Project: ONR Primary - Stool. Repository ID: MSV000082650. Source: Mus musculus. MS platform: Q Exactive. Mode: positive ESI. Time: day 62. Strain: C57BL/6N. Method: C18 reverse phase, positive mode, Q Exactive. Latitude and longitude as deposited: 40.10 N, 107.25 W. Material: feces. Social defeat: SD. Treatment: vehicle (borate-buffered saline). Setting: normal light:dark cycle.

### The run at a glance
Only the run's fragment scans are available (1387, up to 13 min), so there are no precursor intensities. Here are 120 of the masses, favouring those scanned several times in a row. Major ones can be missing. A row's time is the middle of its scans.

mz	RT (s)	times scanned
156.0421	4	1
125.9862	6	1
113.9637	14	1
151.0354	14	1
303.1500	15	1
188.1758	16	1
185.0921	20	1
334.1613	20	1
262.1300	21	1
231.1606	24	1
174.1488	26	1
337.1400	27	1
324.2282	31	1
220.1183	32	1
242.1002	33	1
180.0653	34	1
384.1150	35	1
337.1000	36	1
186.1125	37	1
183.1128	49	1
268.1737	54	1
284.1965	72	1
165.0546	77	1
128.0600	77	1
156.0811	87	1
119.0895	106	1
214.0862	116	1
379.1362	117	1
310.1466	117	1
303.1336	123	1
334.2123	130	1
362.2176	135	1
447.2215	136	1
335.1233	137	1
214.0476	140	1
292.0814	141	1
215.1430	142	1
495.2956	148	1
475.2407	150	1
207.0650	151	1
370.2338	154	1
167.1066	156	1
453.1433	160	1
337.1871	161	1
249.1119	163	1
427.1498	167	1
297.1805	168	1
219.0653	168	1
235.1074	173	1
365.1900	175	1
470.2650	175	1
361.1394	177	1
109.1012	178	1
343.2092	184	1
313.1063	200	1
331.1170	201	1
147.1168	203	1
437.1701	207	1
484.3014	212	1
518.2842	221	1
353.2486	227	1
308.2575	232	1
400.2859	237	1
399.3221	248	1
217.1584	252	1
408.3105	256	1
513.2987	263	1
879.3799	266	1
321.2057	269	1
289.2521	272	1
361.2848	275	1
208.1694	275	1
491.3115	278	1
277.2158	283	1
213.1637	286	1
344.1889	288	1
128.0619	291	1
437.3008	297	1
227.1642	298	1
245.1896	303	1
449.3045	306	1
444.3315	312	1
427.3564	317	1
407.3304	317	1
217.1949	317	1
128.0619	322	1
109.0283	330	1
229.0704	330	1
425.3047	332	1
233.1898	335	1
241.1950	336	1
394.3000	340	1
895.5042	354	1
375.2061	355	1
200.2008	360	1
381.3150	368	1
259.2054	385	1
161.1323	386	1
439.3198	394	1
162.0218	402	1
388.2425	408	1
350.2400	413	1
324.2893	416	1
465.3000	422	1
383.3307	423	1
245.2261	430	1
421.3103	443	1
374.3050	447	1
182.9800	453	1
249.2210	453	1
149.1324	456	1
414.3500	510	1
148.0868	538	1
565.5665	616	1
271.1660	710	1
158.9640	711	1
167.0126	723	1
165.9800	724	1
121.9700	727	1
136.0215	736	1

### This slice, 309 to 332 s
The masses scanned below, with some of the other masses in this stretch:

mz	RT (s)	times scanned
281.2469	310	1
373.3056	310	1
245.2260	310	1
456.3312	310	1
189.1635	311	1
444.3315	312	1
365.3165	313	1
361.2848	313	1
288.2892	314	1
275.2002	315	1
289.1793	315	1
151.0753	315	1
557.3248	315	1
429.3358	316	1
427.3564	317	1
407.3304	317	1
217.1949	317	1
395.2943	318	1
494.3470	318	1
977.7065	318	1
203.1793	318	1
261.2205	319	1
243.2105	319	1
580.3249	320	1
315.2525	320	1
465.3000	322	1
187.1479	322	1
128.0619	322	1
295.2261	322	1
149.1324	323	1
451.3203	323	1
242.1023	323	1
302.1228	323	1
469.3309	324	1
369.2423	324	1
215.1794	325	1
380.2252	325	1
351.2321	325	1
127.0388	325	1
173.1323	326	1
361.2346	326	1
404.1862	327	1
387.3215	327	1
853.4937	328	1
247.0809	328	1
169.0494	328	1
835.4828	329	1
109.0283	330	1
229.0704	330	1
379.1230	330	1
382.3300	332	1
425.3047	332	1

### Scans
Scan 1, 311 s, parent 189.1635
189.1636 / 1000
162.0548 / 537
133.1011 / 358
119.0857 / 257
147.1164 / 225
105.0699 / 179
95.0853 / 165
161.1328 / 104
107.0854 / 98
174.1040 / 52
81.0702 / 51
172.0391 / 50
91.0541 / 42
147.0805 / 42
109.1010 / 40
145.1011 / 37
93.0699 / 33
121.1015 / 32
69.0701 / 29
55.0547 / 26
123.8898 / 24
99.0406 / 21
Composition C14H21+; not identified further. Estimated probability 1.00.
Candidates for C14H22O [M+H-H2O]+, with the chance of each:
- C=C(C)C1CCC2(C)CCC(O)C=C2C1: 0.09
- CC1(O)CCC2C=CCC3C(C21)C3(C)C (in silico): 0.03
- CC1=CC2(C=CC(C)O2)C(C(C)C)CC1: 0.03
- not listed: 0.85
Assigned peaks:
- 55.0547 = C4H7+
- 69.0701 = C5H9+
- 81.0702 = C6H9+
- 91.0541 = C7H7+ (loss of C7H14)
- 93.0699 = C7H9+ (loss of C7H12)
- 95.0853 = C7H11+ (loss of C7H10)
- 105.0699 = C8H9+ (loss of C6H12)
- 107.0854 = C8H11+ (loss of C6H10)
- 109.1010 = C8H13+ (loss of C6H8)
- 119.0857 = C9H11+ (loss of C5H10)
- 121.1015 = C9H13+ (loss of C5H8)
- 133.1011 = C10H13+ (loss of C4H8)
- 145.1011 = C11H13+ (loss of C3H8)
- 147.1164 = C11H15+ (loss of C3H6)
- 161.1328 = C12H17+ (loss of C2H4)
- 189.1636 = C14H21+ (precursor)

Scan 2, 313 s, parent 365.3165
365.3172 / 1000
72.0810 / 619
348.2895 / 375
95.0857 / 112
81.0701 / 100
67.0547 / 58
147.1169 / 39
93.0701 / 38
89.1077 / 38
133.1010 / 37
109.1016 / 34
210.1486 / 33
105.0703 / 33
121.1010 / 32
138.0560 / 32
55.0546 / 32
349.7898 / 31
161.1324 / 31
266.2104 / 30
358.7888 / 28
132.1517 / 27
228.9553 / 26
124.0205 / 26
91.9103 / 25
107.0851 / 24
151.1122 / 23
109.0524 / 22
Tentatively the lipid FA 18:3;O amide of putrescine (C22H40N2O2, [M+H]+). Estimated probability 0.81.
Assigned peaks:
- 55.0546 = C4H7+
- 67.0547 = C5H7+
- 72.0810 = C4H10N+
- 81.0701 = C6H9+
- 89.1077 = C4H13N2+
- 93.0701 = C7H9+
- 95.0857 = C7H11+
- 105.0703 = C8H9+
- 109.1016 = C8H13+
- 121.1010 = C9H13+
- 133.1010 = C10H13+
- 138.0560 = C7H8NO2+
- 147.1169 = C11H15+
- 161.1324 = C12H17+
- 210.1486 = C12H20NO2+
- 348.2895 = C22H38NO2+ (loss of NH3)
- 365.3172 = C22H41N2O2+ (precursor)

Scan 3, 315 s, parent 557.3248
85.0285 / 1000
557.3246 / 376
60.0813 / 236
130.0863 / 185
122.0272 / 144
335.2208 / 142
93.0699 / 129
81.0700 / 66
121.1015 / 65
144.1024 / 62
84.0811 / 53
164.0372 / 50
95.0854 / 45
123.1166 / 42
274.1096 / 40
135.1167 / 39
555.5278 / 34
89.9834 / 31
By mass alone: 144.1024 C7H14NO2+, 130.0863 C6H12NO2+, 121.1015 C9H13+, 93.0699 C7H9+, 85.0285 C4H5O2+, 84.0811 C5H10N+, 81.0700 C6H9+, 60.0813 C3H10N+. Possible markers: 85.0285 (the acylcarnitine marker). Tentative formulas, best first: C28H49N2O7S+, score 0.20.

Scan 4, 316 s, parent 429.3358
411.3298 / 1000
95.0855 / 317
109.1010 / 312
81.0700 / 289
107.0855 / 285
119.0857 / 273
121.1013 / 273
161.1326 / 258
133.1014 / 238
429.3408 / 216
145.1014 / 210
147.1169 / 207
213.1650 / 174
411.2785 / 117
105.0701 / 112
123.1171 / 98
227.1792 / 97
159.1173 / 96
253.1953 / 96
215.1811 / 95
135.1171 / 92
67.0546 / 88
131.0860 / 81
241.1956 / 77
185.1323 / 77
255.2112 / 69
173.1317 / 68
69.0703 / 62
Composition C28H45O3+; not identified further. Estimated probability 1.00.
Assigned peaks:
- 67.0546 = C5H7+
- 69.0703 = C5H9+
- 81.0700 = C6H9+
- 95.0855 = C7H11+
- 105.0701 = C8H9+
- 107.0855 = C8H11+
- 109.1010 = C8H13+
- 119.0857 = C9H11+
- 121.1013 = C9H13+
- 123.1171 = C9H15+
- 131.0860 = C10H11+
- 133.1014 = C10H13+
- 135.1171 = C10H15+
- 145.1014 = C11H13+
- 147.1169 = C11H15+
- 159.1173 = C12H15+
- 161.1326 = C12H17+
- 173.1317 = C13H17+
- 185.1323 = C14H17+
- 227.1792 = C17H23+
- 241.1956 = C18H25+
- 253.1953 = C19H25+
- 255.2112 = C19H27+
- 429.3408 = C28H45O3+ (precursor)

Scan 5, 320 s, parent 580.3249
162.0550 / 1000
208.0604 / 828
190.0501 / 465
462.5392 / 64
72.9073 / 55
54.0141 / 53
Tentative formulas, best first: C27H51NO10P+, score 0.20.

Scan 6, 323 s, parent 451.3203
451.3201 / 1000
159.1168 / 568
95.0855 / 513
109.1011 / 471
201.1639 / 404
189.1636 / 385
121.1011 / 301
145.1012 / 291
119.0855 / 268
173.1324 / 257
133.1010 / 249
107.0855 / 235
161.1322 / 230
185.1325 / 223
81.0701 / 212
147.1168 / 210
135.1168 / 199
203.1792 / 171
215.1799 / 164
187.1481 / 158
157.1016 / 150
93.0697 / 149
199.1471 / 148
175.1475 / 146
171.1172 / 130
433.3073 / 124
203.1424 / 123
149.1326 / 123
Composition C30H43O3+; not identified further. Estimated probability 1.00.
Assigned peaks:
- 81.0701 = C6H9+
- 93.0697 = C7H9+
- 95.0855 = C7H11+
- 107.0855 = C8H11+
- 109.1011 = C8H13+
- 119.0855 = C9H11+
- 121.1011 = C9H13+
- 133.1010 = C10H13+
- 135.1168 = C10H15+
- 145.1012 = C11H13+
- 147.1168 = C11H15+
- 149.1326 = C11H17+
- 157.1016 = C12H13+
- 159.1168 = C12H15+
- 161.1322 = C12H17+
- 171.1172 = C13H15+
- 173.1324 = C13H17+
- 175.1475 = C13H19+
- 185.1325 = C14H17+
- 187.1481 = C14H19+
- 189.1636 = C14H21+
- 201.1639 = C15H21+
- 203.1424 = C14H19O+
- 203.1792 = C15H23+
- 215.1799 = C16H23+
- 451.3201 = C30H43O3+ (precursor)

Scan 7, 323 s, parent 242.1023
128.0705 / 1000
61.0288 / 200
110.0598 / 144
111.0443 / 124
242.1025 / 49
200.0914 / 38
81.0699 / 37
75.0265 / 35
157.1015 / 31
Composition C11H16NO5+; not identified further. Estimated probability 0.99.
Assigned peaks:
- 61.0288 = C2H5O2+
- 110.0598 = C6H8NO+
- 111.0443 = C6H7O2+
- 128.0705 = C6H10NO2+
- 242.1025 = C11H16NO5+ (precursor)

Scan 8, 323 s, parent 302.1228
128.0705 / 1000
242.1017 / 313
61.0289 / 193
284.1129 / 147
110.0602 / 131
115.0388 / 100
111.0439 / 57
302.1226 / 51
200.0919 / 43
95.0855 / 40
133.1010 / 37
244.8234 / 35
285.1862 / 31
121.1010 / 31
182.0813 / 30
Tentative composition C13H20NO7+. Estimated probability 0.82.
Assigned peaks:
- 61.0289 = C2H5O2+
- 95.0855 = C7H11+
- 110.0602 = C6H8NO+
- 111.0439 = C6H7O2+
- 115.0388 = C5H7O3+
- 128.0705 = C6H10NO2+
- 200.0919 = C9H14NO4+
- 242.1017 = C11H16NO5+ (loss of C2H4O2)
- 284.1129 = C13H18NO6+ (loss of H2O)
- 302.1226 = C13H20NO7+ (precursor)

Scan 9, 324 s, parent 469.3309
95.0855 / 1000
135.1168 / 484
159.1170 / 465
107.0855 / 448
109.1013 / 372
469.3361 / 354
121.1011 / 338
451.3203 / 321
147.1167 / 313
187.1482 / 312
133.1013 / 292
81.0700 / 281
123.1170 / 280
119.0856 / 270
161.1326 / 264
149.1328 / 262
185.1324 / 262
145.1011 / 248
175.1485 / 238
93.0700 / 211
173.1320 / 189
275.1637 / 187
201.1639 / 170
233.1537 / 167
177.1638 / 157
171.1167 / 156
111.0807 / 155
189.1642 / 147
Composition C30H45O4+; not identified further. Estimated probability 1.00.
Assigned peaks:
- 81.0700 = C6H9+
- 93.0700 = C7H9+
- 95.0855 = C7H11+
- 107.0855 = C8H11+
- 109.1013 = C8H13+
- 111.0807 = C7H11O+
- 119.0856 = C9H11+
- 121.1011 = C9H13+
- 123.1170 = C9H15+
- 133.1013 = C10H13+
- 135.1168 = C10H15+
- 145.1011 = C11H13+
- 147.1167 = C11H15+
- 149.1328 = C11H17+
- 159.1170 = C12H15+
- 161.1326 = C12H17+
- 171.1167 = C13H15+
- 173.1320 = C13H17+
- 175.1485 = C13H19+
- 177.1638 = C13H21+
- 185.1324 = C14H17+
- 187.1482 = C14H19+
- 189.1642 = C14H21+
- 201.1639 = C15H21+
- 233.1537 = C15H21O2+
- 275.1637 = C17H23O3+
- 451.3203 = C30H43O3+ (loss of H2O)
- 469.3361 = C30H45O4+ (precursor)

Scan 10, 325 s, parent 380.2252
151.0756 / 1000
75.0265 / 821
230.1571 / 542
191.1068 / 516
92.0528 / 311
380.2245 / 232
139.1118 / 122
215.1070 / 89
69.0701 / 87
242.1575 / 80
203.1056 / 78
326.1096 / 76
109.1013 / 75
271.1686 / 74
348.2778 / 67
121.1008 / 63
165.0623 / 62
Likely formula C21H33NO3S ([M+H]+, ion C21H34NO3S+). Estimated probability 0.96.
Candidates for C21H33NO3S [M+H]+, with the chance of each:
- CSCCNC(=O)C(C)CCCC1(C)CCc2cc(O)c(C)c(C)c2O1 (in silico): 0.21
- not listed: 0.79
Assigned peaks:
- 69.0701 = C5H9+
- 75.0265 = C3H7S+
- 92.0528 = C3H10NS+
- 109.1013 = C8H13+
- 121.1008 = C9H13+
- 139.1118 = C9H15O+
- 151.0756 = C9H11O2+
- 191.1068 = C12H15O2+
- 215.1070 = C14H15O2+
- 230.1571 = C12H24NOS+
- 242.1575 = C13H24NOS+
- 271.1686 = C18H23O2+
- 380.2245 = C21H34NO3S+ (precursor)

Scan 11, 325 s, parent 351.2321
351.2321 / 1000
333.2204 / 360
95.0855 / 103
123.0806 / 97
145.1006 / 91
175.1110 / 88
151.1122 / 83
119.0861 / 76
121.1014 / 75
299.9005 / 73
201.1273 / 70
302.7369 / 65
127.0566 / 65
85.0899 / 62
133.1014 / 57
Tentative composition C24H31O2+. Estimated probability 0.79.
Assigned peaks:
- 95.0855 = C7H11+
- 119.0861 = C9H11+
- 121.1014 = C9H13+
- 123.0806 = C8H11O+
- 133.1014 = C10H13+
- 145.1006 = C11H13+
- 151.1122 = C10H15O+
- 175.1110 = C12H15O+
- 201.1273 = C14H17O+
- 333.2204 = C24H29O+ (loss of H2O)
- 351.2321 = C24H31O2+ (precursor)

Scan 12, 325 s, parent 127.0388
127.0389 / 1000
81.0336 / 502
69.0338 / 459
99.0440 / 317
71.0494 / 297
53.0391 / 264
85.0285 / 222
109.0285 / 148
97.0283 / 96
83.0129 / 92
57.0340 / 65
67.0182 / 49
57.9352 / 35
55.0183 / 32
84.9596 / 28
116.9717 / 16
Composition C6H7O3+; not identified further. Estimated probability 1.00.
Assigned peaks:
- 53.0391 = C4H5+ (loss of C2H2O3)
- 55.0183 = C3H3O+ (loss of C3H4O2)
- 57.0340 = C3H5O+ (loss of C3H2O2)
- 67.0182 = C4H3O+ (loss of C2H4O2)
- 69.0338 = C4H5O+ (loss of C2H2O2)
- 71.0494 = C4H7O+ (loss of C2O2)
- 81.0336 = C5H5O+ (loss of CH2O2)
- 83.0129 = C4H3O2+ (loss of C2H4O)
- 85.0285 = C4H5O2+ (loss of C2H2O)
- 97.0283 = C5H5O2+ (loss of CH2O)
- 99.0440 = C5H7O2+ (loss of CO)
- 109.0285 = C6H5O2+ (loss of H2O)
- 127.0389 = C6H7O3+ (precursor)

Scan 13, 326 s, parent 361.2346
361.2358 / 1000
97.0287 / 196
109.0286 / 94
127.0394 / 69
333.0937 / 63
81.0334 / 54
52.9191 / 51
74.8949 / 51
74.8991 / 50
Tentative composition C20H34NaO4+. Estimated probability 0.65.
Assigned peaks:
- 81.0334 = C5H5O+
- 97.0287 = C5H5O2+
- 109.0286 = C6H5O2+
- 127.0394 = C6H7O3+
- 361.2358 = C20H34NaO4+ (precursor)

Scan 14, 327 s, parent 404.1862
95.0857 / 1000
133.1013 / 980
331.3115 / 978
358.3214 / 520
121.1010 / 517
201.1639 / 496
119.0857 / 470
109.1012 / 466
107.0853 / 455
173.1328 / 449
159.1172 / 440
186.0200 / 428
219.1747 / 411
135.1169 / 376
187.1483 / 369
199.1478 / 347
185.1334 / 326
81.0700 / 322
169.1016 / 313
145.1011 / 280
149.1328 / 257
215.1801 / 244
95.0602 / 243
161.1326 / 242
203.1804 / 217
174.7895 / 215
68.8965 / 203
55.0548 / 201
By mass alone: 173.1328 C13H17+, 169.1016 C13H13+, 161.1326 C12H17+, 159.1172 C12H15+, 149.1328 C11H17+, 145.1011 C11H13+, 135.1169 C10H15+, 133.1013 C10H13+, 121.1010 C9H13+, 119.0857 C9H11+, 109.1012 C8H13+, 107.0853 C8H11+, 95.0857 C7H11+, 95.0602 C5H7N2+, 81.0700 C6H9+, 55.0548 C4H7+.

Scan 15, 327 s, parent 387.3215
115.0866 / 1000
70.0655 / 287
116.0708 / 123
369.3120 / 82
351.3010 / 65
[M+H]+ of C21H42N2O4. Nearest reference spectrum 3-hydroxyhexadecanoyl ornithine, CCCCCCCCCCCCCC(O)CC(=O)NC(CCCN)C(=O)O; the fit is partial, so an isomer is as likely. The spectrum does not separate it from (3-hydroxypentadecanoyl)lysine.
Assigned peaks:
- 70.0655 = C4H8N+
- 115.0866 = C5H11N2O+
- 116.0708 = C5H10NO2+
- 351.3010 = C21H39N2O2+ (loss of 2 H2O)
- 369.3120 = C21H41N2O3+ (loss of H2O)

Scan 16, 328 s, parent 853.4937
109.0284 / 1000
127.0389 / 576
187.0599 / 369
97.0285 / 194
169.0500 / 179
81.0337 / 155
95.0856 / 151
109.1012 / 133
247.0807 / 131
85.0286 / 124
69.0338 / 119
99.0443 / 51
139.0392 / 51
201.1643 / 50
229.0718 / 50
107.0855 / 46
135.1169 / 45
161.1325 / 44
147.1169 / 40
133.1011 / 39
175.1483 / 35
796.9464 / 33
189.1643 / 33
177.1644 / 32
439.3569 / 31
Likely formula C45H72O15 ([M+H]+, ion C45H73O15+). Estimated probability 0.96.
Assigned peaks:
- 69.0338 = C4H5O+
- 81.0337 = C5H5O+
- 85.0286 = C4H5O2+
- 95.0856 = C7H11+
- 97.0285 = C5H5O2+
- 99.0443 = C5H7O2+
- 107.0855 = C8H11+
- 109.0284 = C6H5O2+
- 109.1012 = C8H13+
- 127.0389 = C6H7O3+
- 135.1169 = C10H15+
- 139.0392 = C7H7O3+
- 147.1169 = C11H15+
- 161.1325 = C12H17+
- 169.0500 = C8H9O4+
- 187.0599 = C8H11O5+
- 201.1643 = C15H21+
- 247.0807 = C10H15O7+

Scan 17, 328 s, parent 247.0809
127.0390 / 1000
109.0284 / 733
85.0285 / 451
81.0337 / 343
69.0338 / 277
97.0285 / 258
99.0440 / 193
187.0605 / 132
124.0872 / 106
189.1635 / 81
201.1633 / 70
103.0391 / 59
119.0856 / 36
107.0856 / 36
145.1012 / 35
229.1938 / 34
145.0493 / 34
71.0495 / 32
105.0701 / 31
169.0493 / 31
Composition C10H15O7+; not identified further. Estimated probability 1.00.
Candidates, with the chance of each:
- CC(=O)OC1C2COC(O2)C(OC(C)=O)C1O as [M+H]+: 0.09
- cellulose acetate, CC(=O)OCC1OC(O)C(OC(C)=O)C(O)C1O as [M+H-H2O]+: 0.05
- CC(=O)OC1C2OCC(O2)C(O)C1OC(C)=O as [M+H]+: 0.04
- CC(=O)OCC1OC(O)(COC(C)=O)C(O)C1O as [M+H-H2O]+: 0.04
- not listed: 0.78
Assigned peaks:
- 69.0338 = C4H5O+
- 81.0337 = C5H5O+
- 85.0285 = C4H5O2+
- 97.0285 = C5H5O2+
- 99.0440 = C5H7O2+
- 103.0391 = C4H7O3+
- 109.0284 = C6H5O2+
- 127.0390 = C6H7O3+
- 187.0605 = C8H11O5+ (loss of C2H4O2)

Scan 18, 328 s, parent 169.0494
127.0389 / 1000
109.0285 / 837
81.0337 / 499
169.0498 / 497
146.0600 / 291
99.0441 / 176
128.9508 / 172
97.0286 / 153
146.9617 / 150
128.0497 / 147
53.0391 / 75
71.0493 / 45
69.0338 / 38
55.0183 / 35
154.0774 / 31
Composition C8H9O4+; not identified further. Estimated probability 0.99.
Assigned peaks:
- 53.0391 = C4H5+
- 71.0493 = C4H7O+ (loss of C4H2O3)
- 81.0337 = C5H5O+ (loss of C3H4O3)
- 97.0286 = C5H5O2+ (loss of C3H4O2)
- 99.0441 = C5H7O2+ (loss of C3H2O2)
- 109.0285 = C6H5O2+ (loss of C2H4O2)
- 127.0389 = C6H7O3+ (loss of C2H2O)
- 169.0498 = C8H9O4+ (precursor)

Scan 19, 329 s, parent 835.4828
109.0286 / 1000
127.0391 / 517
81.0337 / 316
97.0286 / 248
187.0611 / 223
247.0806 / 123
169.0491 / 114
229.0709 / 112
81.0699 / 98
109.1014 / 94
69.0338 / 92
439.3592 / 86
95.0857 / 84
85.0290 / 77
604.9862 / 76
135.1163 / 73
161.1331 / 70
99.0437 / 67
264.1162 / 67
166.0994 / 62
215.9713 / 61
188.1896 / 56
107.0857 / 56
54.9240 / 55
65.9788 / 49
Appears at about the same time as scan 16, and together they fit one molecule, C45H72O15, as [M+H]+ there and [M+H-H2O]+ here. The ion is then C45H71O14+.
Assigned peaks:
- 69.0338 = C4H5O+
- 81.0337 = C5H5O+
- 81.0699 = C6H9+
- 85.0290 = C4H5O2+
- 95.0857 = C7H11+
- 97.0286 = C5H5O2+
- 99.0437 = C5H7O2+
- 107.0857 = C8H11+
- 109.0286 = C6H5O2+
- 109.1014 = C8H13+
- 127.0391 = C6H7O3+
- 135.1163 = C10H15+
- 161.1331 = C12H17+
- 169.0491 = C8H9O4+
- 187.0611 = C8H11O5+
- 229.0709 = C10H13O6+
- 247.0806 = C10H15O7+

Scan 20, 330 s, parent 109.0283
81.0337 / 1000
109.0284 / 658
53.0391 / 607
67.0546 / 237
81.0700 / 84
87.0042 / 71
Composition C6H5O2+; not identified further. May be an in-source fragment. Estimated probability 1.00.
Assigned peaks:
- 53.0391 = C4H5+ (loss of C2O2)
- 81.0337 = C5H5O+ (loss of CO)
- 109.0284 = C6H5O2+ (precursor)

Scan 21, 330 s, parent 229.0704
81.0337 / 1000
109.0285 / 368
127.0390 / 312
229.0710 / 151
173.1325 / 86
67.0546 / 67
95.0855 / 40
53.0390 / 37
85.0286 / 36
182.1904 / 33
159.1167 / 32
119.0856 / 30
Composition C10H13O6+; not identified further. Estimated probability 1.00.
Assigned peaks:
- 67.0546 = C5H7+
- 81.0337 = C5H5O+
- 95.0855 = C7H11+
- 109.0285 = C6H5O2+
- 127.0390 = C6H7O3+
- 229.0710 = C10H13O6+ (precursor)

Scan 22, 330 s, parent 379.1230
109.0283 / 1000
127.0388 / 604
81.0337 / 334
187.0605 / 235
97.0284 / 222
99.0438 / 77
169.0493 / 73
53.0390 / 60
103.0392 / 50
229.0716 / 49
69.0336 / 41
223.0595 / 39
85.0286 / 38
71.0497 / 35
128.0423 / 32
Likely formula C15H22O11 ([M+H]+, ion C15H23O11+). Estimated probability 0.84.
Assigned peaks:
- 53.0390 = C4H5+
- 69.0336 = C4H5O+
- 81.0337 = C5H5O+
- 97.0284 = C5H5O2+
- 99.0438 = C5H7O2+
- 103.0392 = C4H7O3+
- 109.0283 = C6H5O2+
- 127.0388 = C6H7O3+
- 169.0493 = C8H9O4+
- 187.0605 = C8H11O5+
- 229.0716 = C10H13O6+

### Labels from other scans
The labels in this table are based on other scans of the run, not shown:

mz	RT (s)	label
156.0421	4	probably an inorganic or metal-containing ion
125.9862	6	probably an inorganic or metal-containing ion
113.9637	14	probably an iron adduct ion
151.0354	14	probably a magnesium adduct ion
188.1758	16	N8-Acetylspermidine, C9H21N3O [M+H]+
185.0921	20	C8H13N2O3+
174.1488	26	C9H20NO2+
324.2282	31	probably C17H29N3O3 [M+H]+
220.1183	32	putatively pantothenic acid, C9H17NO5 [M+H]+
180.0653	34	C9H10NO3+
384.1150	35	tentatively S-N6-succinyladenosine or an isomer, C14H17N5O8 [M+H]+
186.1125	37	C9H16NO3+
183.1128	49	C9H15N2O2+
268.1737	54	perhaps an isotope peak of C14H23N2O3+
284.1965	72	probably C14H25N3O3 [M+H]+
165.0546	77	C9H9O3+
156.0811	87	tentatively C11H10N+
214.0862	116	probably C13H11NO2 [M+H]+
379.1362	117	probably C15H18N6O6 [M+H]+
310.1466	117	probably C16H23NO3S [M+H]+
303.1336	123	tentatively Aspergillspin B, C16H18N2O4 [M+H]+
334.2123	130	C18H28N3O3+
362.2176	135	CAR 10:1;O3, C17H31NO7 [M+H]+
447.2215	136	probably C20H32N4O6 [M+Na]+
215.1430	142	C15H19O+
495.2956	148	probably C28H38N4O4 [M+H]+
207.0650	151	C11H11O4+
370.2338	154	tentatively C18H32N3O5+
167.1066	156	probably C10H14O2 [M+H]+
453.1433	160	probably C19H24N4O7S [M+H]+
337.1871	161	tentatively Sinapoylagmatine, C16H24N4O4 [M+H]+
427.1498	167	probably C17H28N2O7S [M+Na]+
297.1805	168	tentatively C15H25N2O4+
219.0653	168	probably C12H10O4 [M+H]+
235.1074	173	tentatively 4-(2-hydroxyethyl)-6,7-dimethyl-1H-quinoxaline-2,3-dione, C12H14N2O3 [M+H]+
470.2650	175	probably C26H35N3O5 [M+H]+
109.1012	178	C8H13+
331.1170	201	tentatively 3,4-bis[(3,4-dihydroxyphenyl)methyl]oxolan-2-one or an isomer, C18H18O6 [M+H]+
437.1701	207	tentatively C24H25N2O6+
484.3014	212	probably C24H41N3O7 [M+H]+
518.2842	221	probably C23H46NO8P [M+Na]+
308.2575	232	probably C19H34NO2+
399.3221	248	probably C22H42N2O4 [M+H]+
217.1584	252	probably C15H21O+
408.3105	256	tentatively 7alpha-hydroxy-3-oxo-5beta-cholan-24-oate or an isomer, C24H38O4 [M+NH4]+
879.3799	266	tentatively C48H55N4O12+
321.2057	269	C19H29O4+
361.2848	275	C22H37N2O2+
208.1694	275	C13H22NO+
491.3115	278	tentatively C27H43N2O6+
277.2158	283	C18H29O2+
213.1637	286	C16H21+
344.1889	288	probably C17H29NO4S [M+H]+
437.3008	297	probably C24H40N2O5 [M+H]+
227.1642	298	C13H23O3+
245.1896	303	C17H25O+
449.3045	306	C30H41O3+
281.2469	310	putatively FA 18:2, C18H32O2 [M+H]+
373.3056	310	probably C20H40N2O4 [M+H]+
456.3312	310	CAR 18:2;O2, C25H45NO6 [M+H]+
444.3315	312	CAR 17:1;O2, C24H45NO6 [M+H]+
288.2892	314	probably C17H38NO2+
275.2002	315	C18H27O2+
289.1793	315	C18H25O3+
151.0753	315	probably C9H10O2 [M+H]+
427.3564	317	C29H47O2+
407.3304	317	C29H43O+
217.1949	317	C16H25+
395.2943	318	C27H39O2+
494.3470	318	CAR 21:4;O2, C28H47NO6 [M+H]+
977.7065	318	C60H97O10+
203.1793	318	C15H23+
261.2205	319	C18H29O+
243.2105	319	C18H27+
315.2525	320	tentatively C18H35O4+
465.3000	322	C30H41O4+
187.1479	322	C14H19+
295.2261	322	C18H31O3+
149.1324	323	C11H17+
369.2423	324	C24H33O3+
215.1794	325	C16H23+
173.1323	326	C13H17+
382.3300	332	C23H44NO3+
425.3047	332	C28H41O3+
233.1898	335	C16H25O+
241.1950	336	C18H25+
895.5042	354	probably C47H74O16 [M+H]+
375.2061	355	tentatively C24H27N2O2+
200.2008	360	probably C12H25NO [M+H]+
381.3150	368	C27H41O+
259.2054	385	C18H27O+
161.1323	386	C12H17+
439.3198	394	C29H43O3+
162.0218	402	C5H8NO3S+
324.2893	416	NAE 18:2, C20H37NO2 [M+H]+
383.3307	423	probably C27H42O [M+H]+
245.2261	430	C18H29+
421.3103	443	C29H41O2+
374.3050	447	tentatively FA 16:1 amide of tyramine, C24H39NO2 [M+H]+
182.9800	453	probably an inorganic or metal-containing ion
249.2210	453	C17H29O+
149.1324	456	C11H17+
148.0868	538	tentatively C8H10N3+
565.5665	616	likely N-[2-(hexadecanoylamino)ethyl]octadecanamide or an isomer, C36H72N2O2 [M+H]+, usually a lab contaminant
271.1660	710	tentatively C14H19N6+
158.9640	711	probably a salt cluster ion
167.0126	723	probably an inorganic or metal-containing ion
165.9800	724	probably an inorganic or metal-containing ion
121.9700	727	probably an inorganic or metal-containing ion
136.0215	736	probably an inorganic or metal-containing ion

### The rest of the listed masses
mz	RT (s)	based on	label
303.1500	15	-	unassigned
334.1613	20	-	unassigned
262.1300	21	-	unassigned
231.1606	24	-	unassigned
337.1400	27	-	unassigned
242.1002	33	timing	probably [M+Na]+ of the molecule that gives 220.1183 (putatively pantothenic acid)
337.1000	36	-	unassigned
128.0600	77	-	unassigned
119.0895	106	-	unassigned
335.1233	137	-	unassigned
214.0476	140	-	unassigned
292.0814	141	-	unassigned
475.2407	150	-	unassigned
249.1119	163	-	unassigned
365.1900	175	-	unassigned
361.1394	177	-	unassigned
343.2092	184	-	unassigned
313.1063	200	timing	probably [M+H-H2O]+ of the molecule that gives 331.1170 (C18H18O6)
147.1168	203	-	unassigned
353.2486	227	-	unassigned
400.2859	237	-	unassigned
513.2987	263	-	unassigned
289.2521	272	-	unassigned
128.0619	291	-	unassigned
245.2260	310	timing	probably [M+H-2H2O]+ of the molecule that gives 281.2469 (putatively FA 18:2)
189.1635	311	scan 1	C14H21+
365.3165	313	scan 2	tentatively FA 18:3;O amide of putrescine, C22H40N2O2 [M+H]+
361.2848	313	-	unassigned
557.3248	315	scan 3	unassigned
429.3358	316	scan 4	C28H45O3+
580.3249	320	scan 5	unassigned
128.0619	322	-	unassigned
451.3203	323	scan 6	C30H43O3+
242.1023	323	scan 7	C11H16NO5+
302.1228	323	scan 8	tentatively C13H20NO7+
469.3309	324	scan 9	C30H45O4+
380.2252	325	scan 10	probably C21H33NO3S [M+H]+
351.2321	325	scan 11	tentatively C24H31O2+
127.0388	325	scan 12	C6H7O3+
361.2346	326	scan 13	tentatively C20H34NaO4+
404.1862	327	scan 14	unassigned
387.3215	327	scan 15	tentatively 3-hydroxyhexadecanoyl ornithine or an isomer, C21H42N2O4 [M+H]+
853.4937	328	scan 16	probably C45H72O15 [M+H]+
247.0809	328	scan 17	C10H15O7+
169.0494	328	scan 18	C8H9O4+
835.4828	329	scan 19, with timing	probably [M+H-H2O]+ of the molecule that gives 853.4937 (C45H72O15)
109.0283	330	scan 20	C6H5O2+
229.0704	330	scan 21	C10H13O6+
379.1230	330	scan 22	probably C15H22O11 [M+H]+
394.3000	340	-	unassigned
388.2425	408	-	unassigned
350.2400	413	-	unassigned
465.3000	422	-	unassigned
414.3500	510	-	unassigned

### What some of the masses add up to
- At 32 s, 2 masses probably come from one molecule, putatively pantothenic acid (C9H17NO5): 220.1183 [M+H]+ and 242.1002 [M+Na]+.
- At 201 s, 2 masses probably come from one molecule, tentatively 3,4-bis[(3,4-dihydroxyphenyl)methyl]oxolan-2-one or an isomer (C18H18O6): 331.1170 [M+H]+ and 313.1063 [M+H-H2O]+.
- At 310 s, 2 masses probably come from one molecule, putatively FA 18:2 (C18H32O2): 281.2469 [M+H]+ and 245.2260 [M+H-2H2O]+.
- At 328 s, 2 masses probably come from one molecule, C45H72O15: 853.4937 [M+H]+ and 835.4828 [M+H-H2O]+.